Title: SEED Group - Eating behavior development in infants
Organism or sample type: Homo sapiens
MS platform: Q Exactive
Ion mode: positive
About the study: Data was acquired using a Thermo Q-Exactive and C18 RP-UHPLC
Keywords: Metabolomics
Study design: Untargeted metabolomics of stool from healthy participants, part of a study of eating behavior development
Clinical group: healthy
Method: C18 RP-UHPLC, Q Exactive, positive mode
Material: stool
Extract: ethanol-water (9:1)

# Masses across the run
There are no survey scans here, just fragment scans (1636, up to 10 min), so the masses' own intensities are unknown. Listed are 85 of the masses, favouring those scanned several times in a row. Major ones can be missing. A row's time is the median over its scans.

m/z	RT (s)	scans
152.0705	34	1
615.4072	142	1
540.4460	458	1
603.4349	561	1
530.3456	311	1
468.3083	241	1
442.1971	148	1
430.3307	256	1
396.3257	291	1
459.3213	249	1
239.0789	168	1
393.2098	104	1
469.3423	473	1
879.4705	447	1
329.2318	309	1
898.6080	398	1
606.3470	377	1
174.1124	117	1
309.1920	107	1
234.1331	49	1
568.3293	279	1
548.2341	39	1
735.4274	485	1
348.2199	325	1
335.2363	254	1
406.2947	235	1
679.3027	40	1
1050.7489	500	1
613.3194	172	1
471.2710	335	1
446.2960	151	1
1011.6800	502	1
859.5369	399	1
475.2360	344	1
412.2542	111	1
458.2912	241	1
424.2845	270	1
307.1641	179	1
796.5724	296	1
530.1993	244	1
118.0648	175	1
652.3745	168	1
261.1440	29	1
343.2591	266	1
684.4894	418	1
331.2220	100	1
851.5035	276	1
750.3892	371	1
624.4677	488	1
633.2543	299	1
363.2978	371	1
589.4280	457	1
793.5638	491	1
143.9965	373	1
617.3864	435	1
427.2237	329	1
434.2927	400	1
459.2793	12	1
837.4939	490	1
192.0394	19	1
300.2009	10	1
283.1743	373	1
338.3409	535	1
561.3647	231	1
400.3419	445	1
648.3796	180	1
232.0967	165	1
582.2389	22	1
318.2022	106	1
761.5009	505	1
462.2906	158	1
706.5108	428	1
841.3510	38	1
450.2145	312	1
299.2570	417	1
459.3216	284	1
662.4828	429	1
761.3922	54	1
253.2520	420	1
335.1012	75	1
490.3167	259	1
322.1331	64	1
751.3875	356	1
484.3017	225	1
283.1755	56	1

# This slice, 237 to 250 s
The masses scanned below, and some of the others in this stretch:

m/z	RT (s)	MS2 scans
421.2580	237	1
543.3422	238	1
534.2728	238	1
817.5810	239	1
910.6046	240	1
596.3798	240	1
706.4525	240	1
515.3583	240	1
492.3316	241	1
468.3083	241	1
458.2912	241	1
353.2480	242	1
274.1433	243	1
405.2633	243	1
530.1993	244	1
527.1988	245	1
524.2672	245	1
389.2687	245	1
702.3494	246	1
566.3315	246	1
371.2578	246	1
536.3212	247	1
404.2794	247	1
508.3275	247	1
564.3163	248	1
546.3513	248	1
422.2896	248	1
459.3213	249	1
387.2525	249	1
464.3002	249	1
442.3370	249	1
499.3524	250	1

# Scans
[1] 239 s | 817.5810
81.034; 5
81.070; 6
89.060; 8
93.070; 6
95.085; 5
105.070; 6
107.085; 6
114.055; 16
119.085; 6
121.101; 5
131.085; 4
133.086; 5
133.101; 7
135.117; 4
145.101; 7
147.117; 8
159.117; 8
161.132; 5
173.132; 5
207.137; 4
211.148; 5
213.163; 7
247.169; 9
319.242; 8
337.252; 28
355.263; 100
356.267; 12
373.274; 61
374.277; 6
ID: Fragments: 373.274 C24H37O3+, 355.263 C24H35O2+, 337.252 C24H33O+. Composition C48H81O10+; not identified further. Class: Steroids and steroid derivatives.

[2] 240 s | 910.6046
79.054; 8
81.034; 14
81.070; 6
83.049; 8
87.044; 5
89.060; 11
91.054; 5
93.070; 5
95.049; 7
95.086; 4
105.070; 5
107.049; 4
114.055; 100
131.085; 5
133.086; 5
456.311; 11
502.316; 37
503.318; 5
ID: Fragments with one fitting formula: 114.055 C5H8NO2+, 89.060 C4H9O2+, 83.049 C5H7O+, 81.034 C5H5O+, 79.054 C6H7+. No confident formula. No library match.

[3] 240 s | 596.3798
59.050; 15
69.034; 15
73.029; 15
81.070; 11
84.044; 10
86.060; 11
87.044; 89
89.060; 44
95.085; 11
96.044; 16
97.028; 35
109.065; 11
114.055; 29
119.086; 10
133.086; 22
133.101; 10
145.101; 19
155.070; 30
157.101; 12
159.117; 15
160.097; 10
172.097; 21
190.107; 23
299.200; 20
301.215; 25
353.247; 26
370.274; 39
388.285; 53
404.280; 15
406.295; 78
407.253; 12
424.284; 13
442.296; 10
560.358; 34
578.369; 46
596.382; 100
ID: Mass differences fit H2O to 578.369, 2 H2O to 560.358. Fragments with one fitting formula: 155.070 C8H11O3+, 114.055 C5H8NO2+, 97.028 C5H5O2+, 89.060 C4H9O2+, 87.044 C4H7O2+. Formula candidates: C32H54NO9+, score 0.86. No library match.

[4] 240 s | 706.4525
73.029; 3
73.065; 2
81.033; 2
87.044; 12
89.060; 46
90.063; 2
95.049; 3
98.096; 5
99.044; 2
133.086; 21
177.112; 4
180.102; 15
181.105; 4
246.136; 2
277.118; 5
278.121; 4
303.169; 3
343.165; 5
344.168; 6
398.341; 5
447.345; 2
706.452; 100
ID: Fragments with one fitting formula: 98.096 C6H12N+, 95.049 C6H7O+, 89.060 C4H9O2+, 87.044 C4H7O2+, 73.029 C3H5O2+. No confident formula. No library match.

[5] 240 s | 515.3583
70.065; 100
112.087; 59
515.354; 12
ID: Fragments with one fitting formula: 112.087 C5H10N3+, 70.065 C4H8N+. Formula candidates: C29H47N4O4+, score 0.24. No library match.

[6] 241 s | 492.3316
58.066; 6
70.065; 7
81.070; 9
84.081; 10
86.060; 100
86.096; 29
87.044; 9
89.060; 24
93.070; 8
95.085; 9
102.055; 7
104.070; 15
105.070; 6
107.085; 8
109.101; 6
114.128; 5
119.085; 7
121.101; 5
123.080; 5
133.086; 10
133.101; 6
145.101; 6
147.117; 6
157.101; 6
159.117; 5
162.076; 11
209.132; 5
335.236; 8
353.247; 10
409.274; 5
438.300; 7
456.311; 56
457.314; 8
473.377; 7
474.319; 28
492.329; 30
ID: Assigned ions: 474.319 C28H44NO5+, 456.311 C28H42NO4+, 162.076 C6H12NO4+, 104.070 C4H10NO2+, 86.096 C5H12N+, 86.060 C4H8NO+. Composition C28H46NO6+; not identified further. Class: Steroids and steroid derivatives.

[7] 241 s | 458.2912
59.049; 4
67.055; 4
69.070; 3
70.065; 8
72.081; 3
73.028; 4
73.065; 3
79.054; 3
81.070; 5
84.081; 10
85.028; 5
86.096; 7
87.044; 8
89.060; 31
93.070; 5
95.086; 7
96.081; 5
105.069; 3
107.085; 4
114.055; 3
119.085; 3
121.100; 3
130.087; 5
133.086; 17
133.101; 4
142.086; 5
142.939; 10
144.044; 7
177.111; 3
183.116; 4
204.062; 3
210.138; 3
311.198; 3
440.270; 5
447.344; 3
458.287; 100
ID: Fragments with one fitting formula: 95.086 C7H11+, 89.060 C4H9O2+, 87.044 C4H7O2+, 84.081 C5H10N+, 70.065 C4H8N+. No confident formula. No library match.

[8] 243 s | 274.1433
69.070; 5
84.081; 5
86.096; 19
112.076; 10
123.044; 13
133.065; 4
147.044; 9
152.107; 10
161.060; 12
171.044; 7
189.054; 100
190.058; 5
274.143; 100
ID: Fragment formulas: 189.054 C11H9O3+, 161.060 C10H9O2+, 152.107 C9H14NO+, 123.044 C7H7O2+, 112.076 C6H10NO+, 86.096 C5H12N+. Tentatively O=C(C=CC=Cc1ccc(O)c(O)c1)N1CCCCC1 (C16H19NO3, [M+H]+). Class: Piperidines.
Candidates for C16H19NO3 [M+H]+, with the chance of each:
O=C(C=CC=Cc1ccc(O)c(O)c1)N1CCCCC1: 0.66
none of these: 0.34

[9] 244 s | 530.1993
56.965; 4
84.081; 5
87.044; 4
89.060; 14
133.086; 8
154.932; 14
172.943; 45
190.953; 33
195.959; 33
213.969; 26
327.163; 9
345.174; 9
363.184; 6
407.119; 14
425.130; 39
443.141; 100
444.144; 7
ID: Fragments with one fitting formula: 89.060 C4H9O2+. No confident formula. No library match.

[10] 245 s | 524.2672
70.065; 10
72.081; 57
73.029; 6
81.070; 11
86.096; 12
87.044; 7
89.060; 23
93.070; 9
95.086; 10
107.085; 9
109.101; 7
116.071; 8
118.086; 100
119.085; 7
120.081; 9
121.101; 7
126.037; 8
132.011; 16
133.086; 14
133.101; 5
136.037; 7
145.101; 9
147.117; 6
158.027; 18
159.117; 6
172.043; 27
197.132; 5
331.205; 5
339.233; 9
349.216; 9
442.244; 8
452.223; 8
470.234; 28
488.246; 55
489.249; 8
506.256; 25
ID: Mass differences fit H2O to 506.256, 2 H2O to 488.246, 3 H2O to 470.234. Assigned ions: 488.246 C27H38NO5S+, 118.086 C5H12NO2+, 72.081 C4H10N+. Ion formula probably C27H42NO7S+.

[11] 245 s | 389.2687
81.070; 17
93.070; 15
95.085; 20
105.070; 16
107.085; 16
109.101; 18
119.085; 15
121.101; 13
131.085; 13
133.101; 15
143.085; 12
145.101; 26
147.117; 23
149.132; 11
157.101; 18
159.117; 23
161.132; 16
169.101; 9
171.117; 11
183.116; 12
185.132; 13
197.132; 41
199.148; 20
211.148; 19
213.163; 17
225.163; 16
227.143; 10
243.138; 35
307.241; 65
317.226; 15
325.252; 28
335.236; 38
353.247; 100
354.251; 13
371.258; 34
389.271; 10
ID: Assigned product ions: 353.247 C24H33O2+, 307.241 C23H31+, 197.132 C15H17+. 3-alpha-7-beta-12-keto, C24H38O5, [M+H-H2O]+, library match (level 2). SMILES CC(CCC(=O)O)C1CCC2C3C(O)CC4CC(O)CCC4(C)C3CC(=O)C12C

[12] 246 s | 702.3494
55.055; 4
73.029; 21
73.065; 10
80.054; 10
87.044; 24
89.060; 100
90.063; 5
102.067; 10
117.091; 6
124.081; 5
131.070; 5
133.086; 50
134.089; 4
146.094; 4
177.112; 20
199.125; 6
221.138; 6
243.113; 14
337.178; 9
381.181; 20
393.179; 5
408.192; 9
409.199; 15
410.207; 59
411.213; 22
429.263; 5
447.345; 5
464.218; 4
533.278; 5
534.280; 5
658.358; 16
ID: Mass differences fit CO2 to 658.358. Fragments with one fitting formula: 117.091 C6H13O2+, 89.060 C4H9O2+, 87.044 C4H7O2+, 73.065 C4H9O+, 73.029 C3H5O2+. No confident formula. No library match.

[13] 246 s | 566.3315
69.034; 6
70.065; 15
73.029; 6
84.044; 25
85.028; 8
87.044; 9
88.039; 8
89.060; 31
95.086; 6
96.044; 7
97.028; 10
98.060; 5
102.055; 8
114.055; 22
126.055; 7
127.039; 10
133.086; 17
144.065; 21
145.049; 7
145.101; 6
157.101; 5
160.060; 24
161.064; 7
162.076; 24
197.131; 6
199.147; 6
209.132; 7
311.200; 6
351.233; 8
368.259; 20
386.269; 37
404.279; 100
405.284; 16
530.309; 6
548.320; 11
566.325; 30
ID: Fragments: 404.279 C24H38NO4+, 386.269 C24H36NO3+, 89.060 C4H9O2+, 84.044 C4H6NO+. Ion formula probably C30H48NO9+.

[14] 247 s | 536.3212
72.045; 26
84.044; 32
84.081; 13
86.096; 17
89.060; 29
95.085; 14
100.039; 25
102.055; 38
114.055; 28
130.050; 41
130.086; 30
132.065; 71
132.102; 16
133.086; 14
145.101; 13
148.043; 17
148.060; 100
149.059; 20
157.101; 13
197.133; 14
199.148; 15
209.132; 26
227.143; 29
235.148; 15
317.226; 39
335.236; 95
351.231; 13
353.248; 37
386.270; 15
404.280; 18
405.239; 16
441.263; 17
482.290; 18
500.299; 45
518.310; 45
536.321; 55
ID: Mass differences fit H2O to 518.310, 2 H2O to 500.299, 3 H2O to 482.290, C5H8O4 to 404.280. Fragments: 518.310 C29H44NO7+, 500.299 C29H42NO6+, 148.060 C5H10NO4+, 132.065 C5H10NO3+. C29H46NO8+; most likely C29H45NO8 as [M+H]+. No structure assigned. Class: Steroids and steroid derivatives.

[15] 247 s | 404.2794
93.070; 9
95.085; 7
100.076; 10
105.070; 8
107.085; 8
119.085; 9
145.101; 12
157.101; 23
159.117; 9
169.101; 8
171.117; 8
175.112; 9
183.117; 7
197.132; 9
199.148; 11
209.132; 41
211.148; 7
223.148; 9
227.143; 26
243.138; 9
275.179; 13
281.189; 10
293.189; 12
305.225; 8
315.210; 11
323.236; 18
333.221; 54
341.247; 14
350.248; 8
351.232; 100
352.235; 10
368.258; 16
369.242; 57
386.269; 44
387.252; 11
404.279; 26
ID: Assigned product ions: 386.269 C24H36NO3+, 369.242 C24H33O3+, 351.232 C24H31O2+, 333.221 C24H29O+, 227.143 C16H19O+, 209.132 C16H17+. Composition C24H38NO4+; not identified further. Class: Steroids and steroid derivatives.

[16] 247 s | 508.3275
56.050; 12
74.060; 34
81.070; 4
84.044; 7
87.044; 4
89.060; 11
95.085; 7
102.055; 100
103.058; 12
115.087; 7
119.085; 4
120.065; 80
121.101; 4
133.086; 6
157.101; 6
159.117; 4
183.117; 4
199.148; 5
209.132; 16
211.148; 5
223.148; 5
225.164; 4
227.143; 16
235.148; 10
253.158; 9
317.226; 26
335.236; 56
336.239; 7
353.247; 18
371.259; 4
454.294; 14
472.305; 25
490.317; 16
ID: Fragments: 472.305 C28H42NO5+, 209.132 C16H17+, 120.065 C4H10NO3+, 102.055 C4H8NO2+. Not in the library, but it fragments like Thr-bMCA (CC(O)C(NC(=O)CCC(C)C1CCC2C3C(O)C(O)C4CC(O)CCC4(C)C3CCC12C)C(=O)O) offset by -2.0157 = -H2. Likely C28H45NO7, observed as [M+H]+. The scaffold is a hypothesis.

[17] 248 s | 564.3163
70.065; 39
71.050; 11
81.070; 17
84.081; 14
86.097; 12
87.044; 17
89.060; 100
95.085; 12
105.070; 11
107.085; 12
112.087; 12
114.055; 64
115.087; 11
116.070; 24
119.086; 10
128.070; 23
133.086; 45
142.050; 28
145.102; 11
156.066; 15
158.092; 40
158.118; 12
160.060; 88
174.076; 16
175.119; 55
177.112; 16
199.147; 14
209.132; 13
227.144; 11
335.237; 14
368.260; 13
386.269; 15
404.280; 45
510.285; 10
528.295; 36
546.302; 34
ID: Mass differences fit 2 H2O to 528.295, 3 H2O to 510.285. Fragments with one fitting formula: 160.060 C6H10NO4+, 158.092 C6H12N3O2+, 114.055 C5H8NO2+, 89.060 C4H9O2+, 70.065 C4H8N+. No confident formula. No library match.

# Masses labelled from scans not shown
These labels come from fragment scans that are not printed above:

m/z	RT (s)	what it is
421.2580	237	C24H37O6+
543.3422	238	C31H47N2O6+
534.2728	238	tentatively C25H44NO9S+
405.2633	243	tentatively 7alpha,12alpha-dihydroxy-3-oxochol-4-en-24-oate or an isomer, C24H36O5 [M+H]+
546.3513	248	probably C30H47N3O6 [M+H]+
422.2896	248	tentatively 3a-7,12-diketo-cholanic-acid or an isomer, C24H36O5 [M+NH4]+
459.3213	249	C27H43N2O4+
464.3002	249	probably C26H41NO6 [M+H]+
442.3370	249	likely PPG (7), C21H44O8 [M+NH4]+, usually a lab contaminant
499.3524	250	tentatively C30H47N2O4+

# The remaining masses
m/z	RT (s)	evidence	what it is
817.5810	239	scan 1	C48H81O10+
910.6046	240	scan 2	no label
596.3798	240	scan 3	no label
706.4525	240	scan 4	no label
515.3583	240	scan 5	no label
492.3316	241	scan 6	C28H46NO6+
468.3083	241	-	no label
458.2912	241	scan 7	no label
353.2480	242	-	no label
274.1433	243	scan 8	tentatively O=C(C=CC=Cc1ccc(O)c(O)c1)N1CCCCC1, C16H19NO3 [M+H]+
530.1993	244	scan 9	no label
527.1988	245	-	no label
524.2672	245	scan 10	tentatively C27H42NO7S+
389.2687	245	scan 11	putatively 3-alpha-7-beta-12-keto, C24H38O5 [M+H-H2O]+
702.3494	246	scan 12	no label
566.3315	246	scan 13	tentatively C30H48NO9+
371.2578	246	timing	probably [M+H-2H2O]+ of the molecule that gives 389.2687 (putatively 3-alpha-7-beta-12-keto)
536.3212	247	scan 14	probably C29H45NO8 [M+H]+
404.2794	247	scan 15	C24H38NO4+
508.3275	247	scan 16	probably C28H45NO7 [M+H]+
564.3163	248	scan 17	no label
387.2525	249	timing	probably [M+H-H2O]+ of the molecule that gives 422.2896 (tentatively 3a-7,12-diketo-cholanic-acid or an isomer)

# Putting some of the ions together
- At 245 s, 2 masses probably come from one molecule, putatively 3-alpha-7-beta-12-keto (C24H38O5): 389.2687 [M+H-H2O]+ and 371.2578 [M+H-2H2O]+.
- At 248 s, 2 masses probably come from one molecule, tentatively 3a-7,12-diketo-cholanic-acid or an isomer (C24H36O5): 422.2896 [M+NH4]+ and 387.2525 [M+H-H2O]+.